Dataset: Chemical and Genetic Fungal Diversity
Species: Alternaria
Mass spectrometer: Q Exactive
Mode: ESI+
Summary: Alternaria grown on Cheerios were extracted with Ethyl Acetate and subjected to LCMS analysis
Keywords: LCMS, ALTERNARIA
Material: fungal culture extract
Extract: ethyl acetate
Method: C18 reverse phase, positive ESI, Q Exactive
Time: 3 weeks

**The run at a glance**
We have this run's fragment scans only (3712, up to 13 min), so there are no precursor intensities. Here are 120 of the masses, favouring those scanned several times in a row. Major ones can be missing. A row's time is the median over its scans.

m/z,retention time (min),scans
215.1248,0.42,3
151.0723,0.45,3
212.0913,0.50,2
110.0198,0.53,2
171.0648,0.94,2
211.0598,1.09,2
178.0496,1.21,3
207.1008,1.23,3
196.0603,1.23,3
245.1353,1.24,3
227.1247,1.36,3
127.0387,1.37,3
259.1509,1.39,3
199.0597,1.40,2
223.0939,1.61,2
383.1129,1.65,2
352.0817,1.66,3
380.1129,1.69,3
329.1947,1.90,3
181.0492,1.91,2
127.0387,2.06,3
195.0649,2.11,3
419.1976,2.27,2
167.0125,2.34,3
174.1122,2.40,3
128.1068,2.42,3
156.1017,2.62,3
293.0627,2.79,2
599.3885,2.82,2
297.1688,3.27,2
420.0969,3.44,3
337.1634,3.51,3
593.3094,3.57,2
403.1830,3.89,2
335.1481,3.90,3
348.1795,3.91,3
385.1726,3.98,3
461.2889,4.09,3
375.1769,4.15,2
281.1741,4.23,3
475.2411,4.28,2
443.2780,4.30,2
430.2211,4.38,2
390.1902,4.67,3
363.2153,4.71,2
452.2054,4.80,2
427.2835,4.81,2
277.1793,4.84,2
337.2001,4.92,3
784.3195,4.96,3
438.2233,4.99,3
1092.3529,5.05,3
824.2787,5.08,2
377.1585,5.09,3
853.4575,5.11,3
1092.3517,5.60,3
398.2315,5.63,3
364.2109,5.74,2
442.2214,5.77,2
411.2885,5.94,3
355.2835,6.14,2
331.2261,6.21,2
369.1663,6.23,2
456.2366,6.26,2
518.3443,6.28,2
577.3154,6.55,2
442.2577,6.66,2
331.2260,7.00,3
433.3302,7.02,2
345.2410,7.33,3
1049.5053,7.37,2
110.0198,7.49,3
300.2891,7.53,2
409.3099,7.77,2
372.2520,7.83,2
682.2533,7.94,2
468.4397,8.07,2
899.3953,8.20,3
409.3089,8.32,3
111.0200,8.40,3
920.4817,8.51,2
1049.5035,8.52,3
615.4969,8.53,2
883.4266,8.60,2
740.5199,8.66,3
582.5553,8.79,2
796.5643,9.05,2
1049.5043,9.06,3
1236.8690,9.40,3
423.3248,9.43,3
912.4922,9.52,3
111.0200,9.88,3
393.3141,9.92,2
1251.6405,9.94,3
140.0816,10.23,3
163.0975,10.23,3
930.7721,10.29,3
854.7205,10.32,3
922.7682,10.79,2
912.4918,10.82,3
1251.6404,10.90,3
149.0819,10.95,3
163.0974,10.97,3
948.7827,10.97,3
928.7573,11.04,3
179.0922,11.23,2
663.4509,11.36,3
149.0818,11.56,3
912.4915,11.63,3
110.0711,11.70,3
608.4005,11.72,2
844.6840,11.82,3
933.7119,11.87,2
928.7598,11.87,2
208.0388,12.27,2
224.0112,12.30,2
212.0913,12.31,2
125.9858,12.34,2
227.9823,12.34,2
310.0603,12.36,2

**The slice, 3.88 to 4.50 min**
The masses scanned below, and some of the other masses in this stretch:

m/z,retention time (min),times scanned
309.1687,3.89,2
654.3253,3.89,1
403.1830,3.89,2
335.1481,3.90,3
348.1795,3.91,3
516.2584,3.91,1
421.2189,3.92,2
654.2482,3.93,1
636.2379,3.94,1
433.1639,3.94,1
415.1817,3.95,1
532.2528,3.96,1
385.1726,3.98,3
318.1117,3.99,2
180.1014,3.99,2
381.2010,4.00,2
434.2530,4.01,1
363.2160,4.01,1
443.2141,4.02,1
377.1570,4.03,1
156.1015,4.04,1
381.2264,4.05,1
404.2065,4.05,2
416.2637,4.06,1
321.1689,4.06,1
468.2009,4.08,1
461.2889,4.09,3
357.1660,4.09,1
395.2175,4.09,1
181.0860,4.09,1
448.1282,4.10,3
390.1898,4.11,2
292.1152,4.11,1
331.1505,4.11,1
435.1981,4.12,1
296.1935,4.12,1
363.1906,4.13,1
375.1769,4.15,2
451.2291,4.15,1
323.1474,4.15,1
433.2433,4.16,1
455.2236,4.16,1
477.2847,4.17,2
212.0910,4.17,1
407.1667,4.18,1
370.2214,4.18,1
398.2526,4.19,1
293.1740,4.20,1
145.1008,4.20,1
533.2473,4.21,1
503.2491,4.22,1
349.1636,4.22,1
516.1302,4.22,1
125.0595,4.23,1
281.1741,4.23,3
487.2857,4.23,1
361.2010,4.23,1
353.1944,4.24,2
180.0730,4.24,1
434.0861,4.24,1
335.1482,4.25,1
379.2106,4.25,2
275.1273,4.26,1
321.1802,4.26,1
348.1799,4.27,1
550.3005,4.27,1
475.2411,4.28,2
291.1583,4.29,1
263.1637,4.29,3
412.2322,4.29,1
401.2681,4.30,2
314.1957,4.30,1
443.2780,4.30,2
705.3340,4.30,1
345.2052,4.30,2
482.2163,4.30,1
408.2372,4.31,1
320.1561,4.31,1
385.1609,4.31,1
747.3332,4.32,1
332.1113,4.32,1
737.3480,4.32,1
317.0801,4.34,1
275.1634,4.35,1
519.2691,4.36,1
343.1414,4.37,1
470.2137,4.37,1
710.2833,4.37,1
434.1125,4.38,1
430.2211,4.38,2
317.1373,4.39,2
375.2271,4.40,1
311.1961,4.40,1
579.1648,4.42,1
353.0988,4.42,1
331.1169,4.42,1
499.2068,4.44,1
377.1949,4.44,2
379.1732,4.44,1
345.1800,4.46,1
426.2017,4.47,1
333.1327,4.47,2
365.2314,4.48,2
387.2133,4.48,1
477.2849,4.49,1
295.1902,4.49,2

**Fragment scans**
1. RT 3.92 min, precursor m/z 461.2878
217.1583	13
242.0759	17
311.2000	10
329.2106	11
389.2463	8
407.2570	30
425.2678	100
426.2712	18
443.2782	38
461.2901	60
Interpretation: Ion C27H41O6+, likely [M+H]+ of C27H40O6; structure open. Estimated probability 0.78. Class: Steroids and steroid derivatives.
Assigned peaks:
- 217.1583 = C15H21O+
- 311.2000 = C21H27O2+ loss of C6H14O4
- 329.2106 = C21H29O3+ loss of C6H12O3
- 389.2463 = C27H33O2+
- 407.2570 = C27H35O3+ loss of 3 H2O
- 425.2678 = C27H37O4+ loss of 2 H2O
- 443.2782 = C27H39O5+ loss of H2O
- 461.2901 = C27H41O6+ precursor

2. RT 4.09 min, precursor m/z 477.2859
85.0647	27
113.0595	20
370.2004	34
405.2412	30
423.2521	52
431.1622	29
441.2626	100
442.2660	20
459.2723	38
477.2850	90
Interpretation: Low-mass fragments fit 113.0595 C6H9O2+, 85.0647 C5H9O+.

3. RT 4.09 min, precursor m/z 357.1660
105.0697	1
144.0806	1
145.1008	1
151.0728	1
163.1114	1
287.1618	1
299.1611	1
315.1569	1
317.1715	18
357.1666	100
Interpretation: Tentative composition C19H26NaO5+. This ion alone may not settle the call. Estimated probability 0.90.
Assigned peaks:
- 105.0697 = C8H9+
- 145.1008 = C11H13+
- 151.0728 = C7H12NaO2+
- 163.1114 = C11H15O+ loss of C8H11NaO4
- 287.1618 = C16H24NaO3+ loss of C3H2O2
- 299.1611 = C17H24NaO3+ loss of C2H2O2
- 315.1569 = C17H24NaO4+ loss of C2H2O
- 357.1666 = C19H26NaO5+ precursor

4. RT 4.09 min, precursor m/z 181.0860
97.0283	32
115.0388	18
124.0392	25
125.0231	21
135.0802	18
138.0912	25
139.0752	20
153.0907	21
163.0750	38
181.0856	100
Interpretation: Neutral losses: H2O to 163.0750, CO to 153.0907, C2H2O to 139.0752, C4H8 to 125.0231. Low-mass fragments fit 139.0752 C8H11O2+, 135.0802 C9H11O+, 125.0231 C6H5O3+, 124.0392 C6H6NO2+, 115.0388 C5H7O3+, 97.0283 C5H5O2+.

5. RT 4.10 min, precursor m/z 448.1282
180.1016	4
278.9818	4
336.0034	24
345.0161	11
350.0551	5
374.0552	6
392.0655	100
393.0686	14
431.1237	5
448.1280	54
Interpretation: Reads as metal adduct ion. Estimated probability 0.50.

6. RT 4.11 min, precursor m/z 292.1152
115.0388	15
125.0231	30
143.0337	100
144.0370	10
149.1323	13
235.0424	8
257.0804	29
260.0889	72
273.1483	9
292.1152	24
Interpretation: Ion C13H19NNaO5+, likely [M+Na]+ of C13H19NO5; structure open. A better scan would help confirm this. Estimated probability 0.75.
Assigned peaks:
- 115.0388 = C5H7O3+ loss of C8H12NNaO2
- 125.0231 = C6H5O3+ loss of C7H14NNaO2
- 143.0337 = C6H7O4+ loss of C7H12NNaO
- 149.1323 = C11H17+ loss of C2H2NNaO5
- 260.0889 = C12H15NNaO4+ loss of CH4O
- 292.1152 = C13H19NNaO5+ precursor

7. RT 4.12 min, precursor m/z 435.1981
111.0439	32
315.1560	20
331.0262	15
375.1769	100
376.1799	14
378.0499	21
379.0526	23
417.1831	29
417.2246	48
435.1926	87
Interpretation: Neutral losses: C2H4O2 to 375.1769. Low-mass fragments fit 111.0439 C6H7O2+.

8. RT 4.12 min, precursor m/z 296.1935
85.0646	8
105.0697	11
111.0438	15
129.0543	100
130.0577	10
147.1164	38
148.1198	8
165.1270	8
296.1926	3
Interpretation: Low-mass fragments fit 129.0543 C6H9O3+, 85.0646 C5H9O+.

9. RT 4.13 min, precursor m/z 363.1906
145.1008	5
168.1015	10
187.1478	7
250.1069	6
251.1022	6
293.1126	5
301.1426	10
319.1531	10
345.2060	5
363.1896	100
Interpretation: Tentative composition C19H27N2O5+. Estimated probability 0.83.
Assigned peaks:
- 145.1008 = C11H13+
- 168.1015 = C9H14NO2+ loss of C10H13NO3
- 187.1478 = C14H19+ loss of C5H8N2O5
- 250.1069 = C13H16NO4+ loss of C6H11NO
- 251.1022 = C12H15N2O4+ loss of C7H12O
- 293.1126 = C14H17N2O5+ loss of C5H10
- 301.1426 = C18H21O4+ loss of CH6N2O
- 319.1531 = C18H23O5+ loss of CH4N2
- 363.1896 = C19H27N2O5+ precursor

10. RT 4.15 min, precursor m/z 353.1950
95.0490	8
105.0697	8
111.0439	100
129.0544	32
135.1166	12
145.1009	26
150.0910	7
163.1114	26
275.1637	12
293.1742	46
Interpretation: Tentative composition C19H29O6+. A better scan would help confirm this. Estimated probability 0.74.
Assigned peaks:
- 95.0490 = C6H7O+
- 105.0697 = C8H9+
- 111.0439 = C6H7O2+
- 129.0544 = C6H9O3+
- 135.1166 = C10H15+
- 145.1009 = C11H13+
- 163.1114 = C11H15O+ loss of C8H14O5
- 275.1637 = C17H23O3+ loss of C2H6O3
- 293.1742 = C17H25O4+ loss of C2H4O2

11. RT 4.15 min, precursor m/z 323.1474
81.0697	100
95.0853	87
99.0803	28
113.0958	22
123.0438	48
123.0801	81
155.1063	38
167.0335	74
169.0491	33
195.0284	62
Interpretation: [M+H]+ of C17H22O6; best candidate, uncertain: COC1CCCC(C)OC(=O)Cc2cc(O)cc(O)c2C(=O)C1. Estimated probability 0.58.
Assigned peaks:
- 81.0697 = C6H9+
- 95.0853 = C7H11+
- 99.0803 = C6H11O+
- 113.0958 = C7H13O+
- 123.0438 = C7H7O2+
- 123.0801 = C8H11O+
- 155.1063 = C9H15O2+ loss of C8H8O4
- 167.0335 = C8H7O4+ loss of C9H16O2
- 169.0491 = C8H9O4+ loss of C9H14O2
- 195.0284 = C9H7O5+ loss of C8H16O
Chance of each structure for C17H22O6 [M+H]+:
- COC1CCCC(C)OC(=O)Cc2cc(O)cc(O)c2C(=O)C1 0.58
- COC1CCC(=O)c2c(O)cc(O)cc2CC(=O)OC(C)CC1 0.05
- not listed 0.37

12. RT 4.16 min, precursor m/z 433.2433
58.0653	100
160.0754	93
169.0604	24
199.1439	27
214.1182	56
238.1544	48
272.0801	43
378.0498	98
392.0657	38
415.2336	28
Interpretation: Ion C22H33N4O5+, likely [M+H]+ of C22H32N4O5; structure open. Estimated probability 0.76.
Assigned peaks:
- 58.0653 = C3H8N+
- 160.0754 = C10H10NO+
- 169.0604 = C7H9N2O3+
- 199.1439 = C10H19N2O2+
- 214.1182 = C9H16N3O3+
- 238.1544 = C12H20N3O2+ loss of C10H13NO3
- 415.2336 = C22H31N4O4+ loss of H2O
Chance of each structure for C22H32N4O5 [M+H]+:
- CC(C)CC1NC(=O)C(C)N(C)C(=O)CNC(=O)C(C(O)c2ccccc2)N(C)C1=O 0.22
- not listed 0.78

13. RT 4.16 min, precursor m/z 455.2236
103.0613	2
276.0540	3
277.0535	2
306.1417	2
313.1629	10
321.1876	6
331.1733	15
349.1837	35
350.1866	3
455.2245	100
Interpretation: Comes out with scan 12, and together they fit one molecule, C22H32N4O5, as [M+H]+ there and [M+Na]+ here. The ion is then C22H32N4NaO5+.
Assigned peaks:
- 277.0535 = C9H10N4NaO5+ loss of C13H22
- 306.1417 = C13H21N3NaO4+ loss of C9H11NO
- 313.1629 = C15H22N4NaO2+ loss of C7H10O3
- 331.1733 = C15H24N4NaO3+ loss of C7H8O2
- 349.1837 = C15H26N4NaO4+ loss of C7H6O
- 455.2245 = C22H32N4NaO5+ precursor
Chance of each structure for C22H32N4O5 [M+Na]+:
- CC(C)CC1NC(=O)C(C)N(C)C(=O)CNC(=O)C(C(O)c2ccccc2)N(C)C1=O 0.51
- not listed 0.49

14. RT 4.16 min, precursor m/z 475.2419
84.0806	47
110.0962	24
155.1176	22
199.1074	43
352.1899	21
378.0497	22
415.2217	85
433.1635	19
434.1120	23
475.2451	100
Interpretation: Tentative composition C25H35N2O7+. A better scan would help confirm this. Estimated probability 0.69.
Assigned peaks:
- 84.0806 = C5H10N+
- 110.0962 = C7H12N+
- 155.1176 = C8H15N2O+
- 199.1074 = C9H15N2O3+
- 352.1899 = C22H26NO3+ loss of C3H9NO4
- 415.2217 = C23H31N2O5+ loss of C2H4O2
- 475.2451 = C25H35N2O7+ precursor

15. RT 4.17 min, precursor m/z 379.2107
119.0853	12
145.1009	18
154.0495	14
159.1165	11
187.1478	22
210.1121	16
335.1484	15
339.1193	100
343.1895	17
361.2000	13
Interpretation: Ion formula C21H31O6+; adduct and structure open. A better scan would help confirm this. Much of the strong signal is not assigned to this ion.

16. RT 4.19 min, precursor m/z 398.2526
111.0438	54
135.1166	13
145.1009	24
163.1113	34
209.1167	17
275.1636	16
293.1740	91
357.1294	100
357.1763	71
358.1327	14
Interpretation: Tentative composition C21H36NO6+. A better scan would help confirm this. Estimated probability 0.79.
Assigned peaks:
- 111.0438 = C6H7O2+
- 135.1166 = C10H15+
- 145.1009 = C11H13+
- 163.1113 = C11H15O+
- 209.1167 = C12H17O3+ loss of C9H19NO3
- 293.1740 = C17H25O4+ loss of C4H11NO2

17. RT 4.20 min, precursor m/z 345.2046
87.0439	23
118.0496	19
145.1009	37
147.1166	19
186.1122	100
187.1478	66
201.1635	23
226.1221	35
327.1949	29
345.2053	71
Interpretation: Ion C21H29O4+, likely [M+H]+ of C21H28O4; structure open. Estimated probability 0.73.
Assigned peaks:
- 87.0439 = C4H7O2+
- 145.1009 = C11H13+
- 147.1166 = C11H15+ loss of C10H14O4
- 187.1478 = C14H19+ loss of C7H10O4
- 201.1635 = C15H21+ loss of C6H8O4
- 327.1949 = C21H27O3+ loss of H2O
- 345.2053 = C21H29O4+ precursor

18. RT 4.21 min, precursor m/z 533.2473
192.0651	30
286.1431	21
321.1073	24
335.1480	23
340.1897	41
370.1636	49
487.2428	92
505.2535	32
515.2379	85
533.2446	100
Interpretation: Tentative formulas, best first: C27H37N2O9+, score 0.87. If right, neutral C27H36N2O9, [M+H]+. Under C27H37N2O9+: peaks explained: 515.2379 C27H35N2O8+, 505.2535 C26H37N2O8+, 487.2428 C26H35N2O7+, 370.1636 C21H24NO5+, 340.1897 C21H26NO3+, 335.1480 C18H23O6+, 321.1073 C15H17N2O6+, 286.1431 C17H20NO3+, 192.0651 C10H10NO3+. Neutral losses: H2O to 515.2379, CO to 505.2535, CH2O2 to 487.2428.

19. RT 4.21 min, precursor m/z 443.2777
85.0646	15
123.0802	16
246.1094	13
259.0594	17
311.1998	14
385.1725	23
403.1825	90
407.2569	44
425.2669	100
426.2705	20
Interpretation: Ion C27H39O5+, likely [M+H]+ of C27H38O5; structure open. Estimated probability 0.73.
Assigned peaks:
- 85.0646 = C5H9O+
- 123.0802 = C8H11O+
- 259.0594 = C14H11O5+ loss of C13H28
- 311.1998 = C21H27O2+ loss of C6H12O3
- 407.2569 = C27H35O3+ loss of 2 H2O
- 425.2669 = C27H37O4+ loss of H2O

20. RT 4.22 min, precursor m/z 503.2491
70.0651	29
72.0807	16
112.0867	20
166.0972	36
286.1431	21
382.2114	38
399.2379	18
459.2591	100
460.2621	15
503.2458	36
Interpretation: Ion C25H35N4O7+, likely [M+H]+ of C25H34N4O7; structure open. Estimated probability 0.79.
Assigned peaks:
- 70.0651 = C4H8N+
- 72.0807 = C4H10N+
- 112.0867 = C5H10N3+
- 166.0972 = C8H12N3O+
- 286.1431 = C17H20NO3+
- 382.2114 = C22H28N3O3+ loss of C3H7NO4
- 459.2591 = C24H35N4O5+ loss of CO2
- 503.2458 = C25H35N4O7+ precursor

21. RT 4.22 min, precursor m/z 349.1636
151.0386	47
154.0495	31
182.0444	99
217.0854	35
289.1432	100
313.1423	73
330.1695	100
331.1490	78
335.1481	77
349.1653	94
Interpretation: Ion C19H25O6+, likely [M+H]+ of C19H24O6; structure open. A better scan would help confirm this. Estimated probability 0.73.
Assigned peaks:
- 151.0386 = C8H7O3+ loss of C11H18O3
- 217.0854 = C13H13O3+ loss of C6H12O3
- 289.1432 = C17H21O4+ loss of C2H4O2
- 313.1423 = C19H21O4+ loss of 2 H2O
- 335.1481 = C18H23O6+ loss of CH2
- 349.1653 = C19H25O6+ precursor

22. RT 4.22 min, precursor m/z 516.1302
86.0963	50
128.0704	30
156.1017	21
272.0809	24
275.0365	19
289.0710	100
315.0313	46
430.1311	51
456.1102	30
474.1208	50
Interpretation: Tentative formulas, best first: C25H26NO9S+, score 0.44. Neutral losses: C2H2O to 474.1208, C2H4O2 to 456.1102, C3H2O3 to 430.1311. Low-mass fragments fit 156.1017 C8H14NO2+, 128.0704 C6H10NO2+, 86.0963 C5H12N+. Possible markers: 86.0963 (leucine or isoleucine immonium).

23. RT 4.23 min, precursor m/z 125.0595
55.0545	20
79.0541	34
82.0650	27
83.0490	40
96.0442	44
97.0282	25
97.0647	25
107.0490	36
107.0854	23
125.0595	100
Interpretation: Neutral losses: H2O to 107.0490, C2H4 to 97.0282, C2H2O to 83.0490, CH2O2 to 79.0541. Low-mass fragments fit 107.0490 C7H7O+, 97.0647 C6H9O+, 97.0282 C5H5O2+, 96.0442 C5H6NO+, 83.0490 C5H7O+, 79.0541 C6H7+, 55.0545 C4H7+.

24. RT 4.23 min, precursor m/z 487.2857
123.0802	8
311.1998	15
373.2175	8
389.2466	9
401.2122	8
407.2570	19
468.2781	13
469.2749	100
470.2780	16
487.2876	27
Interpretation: Tentative formulas, best first: C29H43O4S+, score 0.15. Neutral losses: H2O to 469.2749. Low-mass fragments fit 123.0802 C8H11O+.

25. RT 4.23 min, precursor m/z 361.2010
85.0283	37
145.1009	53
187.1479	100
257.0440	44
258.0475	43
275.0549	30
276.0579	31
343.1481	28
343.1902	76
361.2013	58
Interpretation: Neutral losses: H2O to 343.1902. Low-mass fragments fit 145.1009 C11H13+, 85.0283 C4H5O2+.

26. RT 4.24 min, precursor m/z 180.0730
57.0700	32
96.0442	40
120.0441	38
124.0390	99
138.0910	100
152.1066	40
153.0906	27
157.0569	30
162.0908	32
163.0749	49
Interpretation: Low-mass fragments fit 96.0442 C5H6NO+, 57.0700 C4H9+.

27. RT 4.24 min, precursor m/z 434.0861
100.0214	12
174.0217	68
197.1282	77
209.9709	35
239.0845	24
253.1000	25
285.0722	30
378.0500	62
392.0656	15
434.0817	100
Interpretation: Unknown.

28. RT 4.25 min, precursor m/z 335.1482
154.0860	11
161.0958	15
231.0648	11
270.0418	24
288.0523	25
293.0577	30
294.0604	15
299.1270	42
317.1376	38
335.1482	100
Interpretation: Ion C18H23O6+, likely [M+H]+ of C18H22O6; structure open. Estimated probability 0.85.
Assigned peaks:
- 161.0958 = C11H13O+ loss of C7H10O5
- 231.0648 = C13H11O4+ loss of C5H12O2
- 299.1270 = C18H19O4+ loss of 2 H2O
- 317.1376 = C18H21O5+ loss of H2O
- 335.1482 = C18H23O6+ precursor

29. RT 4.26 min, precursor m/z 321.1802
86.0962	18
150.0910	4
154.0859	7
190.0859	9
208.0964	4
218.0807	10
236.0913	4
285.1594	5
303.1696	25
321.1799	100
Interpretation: Reads as metal adduct ion. Estimated probability 0.55.

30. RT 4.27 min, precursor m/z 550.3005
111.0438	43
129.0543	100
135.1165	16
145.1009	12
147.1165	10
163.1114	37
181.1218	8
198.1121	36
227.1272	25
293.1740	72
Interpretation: Tentative composition C29H44NO9+. Estimated probability 0.71.
Assigned peaks:
- 111.0438 = C6H7O2+
- 129.0543 = C6H9O3+
- 135.1165 = C10H15+
- 145.1009 = C11H13+
- 147.1165 = C11H15+
- 163.1114 = C11H15O+
- 181.1218 = C11H17O2+
- 198.1121 = C10H16NO3+
- 227.1272 = C12H19O4+
- 293.1740 = C17H25O4+

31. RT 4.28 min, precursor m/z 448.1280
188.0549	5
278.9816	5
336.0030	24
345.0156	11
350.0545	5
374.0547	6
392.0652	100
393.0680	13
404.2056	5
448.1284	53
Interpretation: Reads as metal adduct ion. Estimated probability 0.50.

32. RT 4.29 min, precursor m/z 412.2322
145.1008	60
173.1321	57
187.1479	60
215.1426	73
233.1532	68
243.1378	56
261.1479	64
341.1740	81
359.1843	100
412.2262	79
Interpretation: Tentative formulas, best first: C21H34NO7+, score 0.87. Under C21H34NO7+: assigned ions: 359.1843 C21H27O5+, 341.1740 C21H25O4+, 261.1479 C16H21O3+, 233.1532 C15H21O2+, 215.1426 C15H19O+, 187.1479 C14H19+, 173.1321 C13H17+, 145.1008 C11H13+.

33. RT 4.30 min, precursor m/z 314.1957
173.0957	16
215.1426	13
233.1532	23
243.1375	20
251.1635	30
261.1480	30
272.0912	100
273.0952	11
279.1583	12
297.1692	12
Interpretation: Ion C16H28NO5+, likely [M+NH4]+ of C16H24O5; structure open. Estimated probability 0.97.
Assigned peaks:
- 215.1426 = C15H19O+
- 233.1532 = C15H21O2+
- 243.1375 = C16H19O2+
- 251.1635 = C15H23O3+ loss of CH5NO2
- 261.1480 = C16H21O3+ loss of 2 H2O + NH3
- 279.1583 = C16H23O4+ loss of H2O + NH3
- 297.1692 = C16H25O5+ loss of NH3

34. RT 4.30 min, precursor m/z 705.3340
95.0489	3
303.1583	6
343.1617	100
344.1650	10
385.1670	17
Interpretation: Tentative formulas, best first: C37H50N2NaO10+, score 0.34.

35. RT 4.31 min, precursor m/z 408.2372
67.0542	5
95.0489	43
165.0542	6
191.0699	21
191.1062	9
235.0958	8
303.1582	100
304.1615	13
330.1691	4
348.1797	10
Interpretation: Tentative composition C22H34NO6+. Estimated probability 0.78.
Assigned peaks:
- 67.0542 = C5H7+
- 95.0489 = C6H7O+
- 165.0542 = C9H9O3+
- 191.0699 = C11H11O3+
- 191.1062 = C12H15O2+
- 235.0958 = C13H15O4+ loss of C9H19NO2
- 303.1582 = C18H23O4+ loss of C4H11NO2
- 330.1691 = C19H24NO4+
- 348.1797 = C19H26NO5+ loss of C3H8O

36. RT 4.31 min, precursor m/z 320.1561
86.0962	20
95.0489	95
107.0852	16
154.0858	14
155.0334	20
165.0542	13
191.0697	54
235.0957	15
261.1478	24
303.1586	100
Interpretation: Low-mass fragments fit 154.0858 C8H12NO2+, 107.0852 C8H11+, 95.0489 C6H7O+, 86.0962 C5H12N+. Possible markers: 86.0962 (leucine or isoleucine immonium).

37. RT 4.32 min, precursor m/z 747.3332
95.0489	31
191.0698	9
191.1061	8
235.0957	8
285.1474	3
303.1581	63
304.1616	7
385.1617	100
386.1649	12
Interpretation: Tentative formulas, best first: C40H52NaO12+, score 0.17. Low-mass fragments fit 95.0489 C6H7O+.

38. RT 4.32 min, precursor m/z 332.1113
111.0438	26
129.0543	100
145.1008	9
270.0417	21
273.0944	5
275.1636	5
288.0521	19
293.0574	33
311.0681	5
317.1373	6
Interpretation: Tentative composition C17H18NO6+. A better scan would help confirm this. Estimated probability 0.78.
Assigned peaks:
- 111.0438 = C6H7O2+
- 129.0543 = C6H9O3+
- 145.1008 = C11H13+ loss of C6H5NO6

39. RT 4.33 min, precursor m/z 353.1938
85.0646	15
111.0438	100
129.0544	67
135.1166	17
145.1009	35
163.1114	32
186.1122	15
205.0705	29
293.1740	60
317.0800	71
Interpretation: Tentative composition C19H29O6+. A better scan would help confirm this. Estimated probability 0.76.
Assigned peaks:
- 85.0646 = C5H9O+
- 111.0438 = C6H7O2+
- 129.0544 = C6H9O3+
- 135.1166 = C10H15+
- 145.1009 = C11H13+
- 163.1114 = C11H15O+ loss of C8H14O5
- 205.0705 = C8H13O6+ loss of C11H16
- 293.1740 = C17H25O4+ loss of C2H4O2

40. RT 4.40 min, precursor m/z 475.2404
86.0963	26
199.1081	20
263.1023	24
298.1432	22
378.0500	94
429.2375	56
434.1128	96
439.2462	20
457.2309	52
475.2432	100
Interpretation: Tentative composition C25H35N2O7+. A better scan would help confirm this. Estimated probability 0.71.
Assigned peaks:
- 86.0963 = C5H12N+
- 199.1081 = C9H15N2O3+
- 263.1023 = C13H15N2O4+
- 298.1432 = C18H20NO3+ loss of C7H15NO4
- 429.2375 = C24H33N2O5+ loss of CH2O2
- 457.2309 = C25H33N2O6+ loss of H2O
- 475.2432 = C25H35N2O7+ precursor

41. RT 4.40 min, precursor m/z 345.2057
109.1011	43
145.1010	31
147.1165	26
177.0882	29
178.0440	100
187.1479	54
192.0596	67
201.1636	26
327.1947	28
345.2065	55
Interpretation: Ion formula C21H29O4+; adduct and structure open. Estimated probability 0.94.
Assigned peaks:
- 109.1011 = C8H13+
- 145.1010 = C11H13+
- 147.1165 = C11H15+ loss of C10H14O4
- 187.1479 = C14H19+ loss of C7H10O4
- 201.1636 = C15H21+ loss of C6H8O4
- 327.1947 = C21H27O3+ loss of H2O
- 345.2065 = C21H29O4+ precursor

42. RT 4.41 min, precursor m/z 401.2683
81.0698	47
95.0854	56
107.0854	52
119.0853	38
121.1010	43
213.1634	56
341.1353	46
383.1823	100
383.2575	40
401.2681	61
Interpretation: Neutral losses: H2O to 383.2575. Low-mass fragments fit 121.1010 C9H13+, 119.0853 C9H11+, 107.0854 C8H11+, 95.0854 C7H11+, 81.0698 C6H9+.

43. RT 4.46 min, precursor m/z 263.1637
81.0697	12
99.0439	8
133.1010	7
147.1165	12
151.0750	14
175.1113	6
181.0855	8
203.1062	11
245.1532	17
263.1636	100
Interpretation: Ion formula C16H23O3+; adduct and structure open. Estimated probability 0.99.
Assigned peaks:
- 81.0697 = C6H9+ loss of C10H14O3
- 99.0439 = C5H7O2+ loss of C11H16O
- 133.1010 = C10H13+ loss of C6H10O3
- 147.1165 = C11H15+ loss of C5H8O3
- 151.0750 = C9H11O2+ loss of C7H12O
- 175.1113 = C12H15O+ loss of C4H8O2
- 181.0855 = C10H13O3+ loss of C6H10
- 203.1062 = C13H15O2+ loss of C3H8O
- 245.1532 = C16H21O2+ loss of H2O
- 263.1636 = C16H23O3+ precursor

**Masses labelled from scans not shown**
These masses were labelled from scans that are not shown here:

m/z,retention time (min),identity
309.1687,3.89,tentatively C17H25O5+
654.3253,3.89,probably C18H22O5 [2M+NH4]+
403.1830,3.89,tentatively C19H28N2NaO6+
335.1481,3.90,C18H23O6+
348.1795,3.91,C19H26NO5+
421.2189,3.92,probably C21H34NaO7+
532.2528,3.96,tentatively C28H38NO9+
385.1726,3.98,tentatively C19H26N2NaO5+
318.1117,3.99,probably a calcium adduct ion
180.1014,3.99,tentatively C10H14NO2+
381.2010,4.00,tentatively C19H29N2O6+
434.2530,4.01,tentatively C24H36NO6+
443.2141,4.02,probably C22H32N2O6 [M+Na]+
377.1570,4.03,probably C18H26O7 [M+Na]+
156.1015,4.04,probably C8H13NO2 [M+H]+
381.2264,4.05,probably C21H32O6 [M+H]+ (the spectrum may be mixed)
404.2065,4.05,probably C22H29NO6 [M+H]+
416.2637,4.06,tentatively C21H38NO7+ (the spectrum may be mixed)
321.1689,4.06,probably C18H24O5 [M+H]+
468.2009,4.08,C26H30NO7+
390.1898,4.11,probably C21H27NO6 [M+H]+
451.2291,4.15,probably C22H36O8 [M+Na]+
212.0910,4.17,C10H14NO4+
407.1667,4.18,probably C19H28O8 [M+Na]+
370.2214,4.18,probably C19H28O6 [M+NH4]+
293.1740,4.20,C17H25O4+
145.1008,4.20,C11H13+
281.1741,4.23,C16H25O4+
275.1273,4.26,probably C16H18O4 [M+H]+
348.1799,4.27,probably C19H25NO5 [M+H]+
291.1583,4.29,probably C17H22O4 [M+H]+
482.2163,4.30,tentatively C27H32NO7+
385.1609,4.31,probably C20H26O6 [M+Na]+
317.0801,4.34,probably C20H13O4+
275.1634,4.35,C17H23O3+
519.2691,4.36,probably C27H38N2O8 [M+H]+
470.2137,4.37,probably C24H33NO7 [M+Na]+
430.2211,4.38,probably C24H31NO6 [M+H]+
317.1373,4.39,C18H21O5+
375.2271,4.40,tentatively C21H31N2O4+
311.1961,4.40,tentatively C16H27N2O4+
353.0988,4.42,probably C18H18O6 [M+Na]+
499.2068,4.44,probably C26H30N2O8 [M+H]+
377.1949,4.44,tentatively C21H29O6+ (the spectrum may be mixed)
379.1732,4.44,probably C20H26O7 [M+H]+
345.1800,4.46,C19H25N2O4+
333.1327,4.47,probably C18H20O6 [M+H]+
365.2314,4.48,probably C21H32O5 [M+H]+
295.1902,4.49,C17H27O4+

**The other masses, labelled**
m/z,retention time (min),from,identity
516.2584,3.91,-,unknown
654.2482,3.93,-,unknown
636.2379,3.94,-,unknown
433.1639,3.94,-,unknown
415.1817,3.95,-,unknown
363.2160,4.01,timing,probably [M+H-H2O]+ of the molecule that gives 381.2264 (C21H32O6)
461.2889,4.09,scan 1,probably C27H40O6 [M+H]+
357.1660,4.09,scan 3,tentatively C19H26NaO5+
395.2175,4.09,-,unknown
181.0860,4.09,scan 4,unknown
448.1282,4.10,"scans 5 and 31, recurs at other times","probably a metal adduct ion (perhaps background, or a peak's tail)"
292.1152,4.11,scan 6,probably C13H19NO5 [M+Na]+
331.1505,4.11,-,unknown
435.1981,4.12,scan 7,unknown
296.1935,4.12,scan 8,unknown
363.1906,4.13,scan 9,tentatively C19H27N2O5+
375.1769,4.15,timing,probably [M+Na]+ of the molecule that gives 370.2214 (C19H28O6)
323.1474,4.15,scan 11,"tentatively COC1CCCC(C)OC(=O)Cc2cc(O)cc(O)c2C(=O)C1, C17H22O6 [M+H]+"
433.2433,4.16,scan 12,probably C22H32N4O5 [M+H]+
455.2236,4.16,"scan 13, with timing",probably [M+Na]+ of the molecule that gives 433.2433 (C22H32N4O5)
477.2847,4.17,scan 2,unknown
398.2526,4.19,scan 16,tentatively C21H36NO6+
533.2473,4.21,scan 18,unknown
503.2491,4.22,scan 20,probably C25H34N4O7 [M+H]+
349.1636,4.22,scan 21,probably C19H24O6 [M+H]+
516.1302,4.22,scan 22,unknown
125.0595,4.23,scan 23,unknown
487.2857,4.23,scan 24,unknown
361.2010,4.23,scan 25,unknown
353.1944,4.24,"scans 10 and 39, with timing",probably [M+H]+ of the molecule that gives 370.2214 (C19H28O6)
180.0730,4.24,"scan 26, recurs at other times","unknown (perhaps background, or a peak's tail)"
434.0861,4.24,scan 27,unknown
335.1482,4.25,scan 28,probably C18H22O6 [M+H]+
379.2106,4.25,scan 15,probably C21H31O6+ (the spectrum may be mixed)
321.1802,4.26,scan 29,probably a metal adduct ion
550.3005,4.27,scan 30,tentatively C29H44NO9+
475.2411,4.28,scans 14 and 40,tentatively C25H35N2O7+
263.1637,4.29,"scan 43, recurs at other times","C16H23O3+ (perhaps background, or a peak's tail)"
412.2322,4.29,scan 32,unknown
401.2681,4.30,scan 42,unknown
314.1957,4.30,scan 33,probably C16H24O5 [M+NH4]+
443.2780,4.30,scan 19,probably C27H38O5 [M+H]+
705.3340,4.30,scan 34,unknown
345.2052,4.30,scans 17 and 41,probably C21H28O4 [M+H]+
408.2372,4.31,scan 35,tentatively C22H34NO6+
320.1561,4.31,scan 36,unknown
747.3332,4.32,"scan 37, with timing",probably [2M+Na]+ of the molecule that gives 385.1609 (C20H26O6)
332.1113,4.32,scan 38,tentatively C17H18NO6+
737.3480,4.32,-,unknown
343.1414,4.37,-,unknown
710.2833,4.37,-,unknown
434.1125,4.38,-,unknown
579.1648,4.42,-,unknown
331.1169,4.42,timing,probably [M+H]+ of the molecule that gives 353.0988 (C18H18O6)
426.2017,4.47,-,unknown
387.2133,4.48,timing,probably [M+Na]+ of the molecule that gives 365.2314 (C21H32O5)
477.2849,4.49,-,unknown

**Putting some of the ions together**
- At 4.05 min, 2 masses probably come from one molecule, C21H32O6: 381.2264 [M+H]+ and 363.2160 [M+H-H2O]+.
- At 4.16 min, 2 masses probably come from one molecule, C22H32N4O5: 433.2433 [M+H]+ and 455.2236 [M+Na]+.
- At 4.18 min, 3 masses probably come from one molecule, C19H28O6: 370.2214 [M+NH4]+, 353.1944 [M+H]+ and 375.1769 [M+Na]+.
- At 4.31 min, 2 masses probably come from one molecule, C20H26O6: 385.1609 [M+Na]+ and 747.3332 [2M+Na]+.
- At 4.42 min, 2 masses probably come from one molecule, C18H18O6: 353.0988 [M+Na]+ and 331.1169 [M+H]+.
- At 4.48 min, 2 masses probably come from one molecule, C21H32O5: 365.2314 [M+H]+ and 387.2133 [M+Na]+.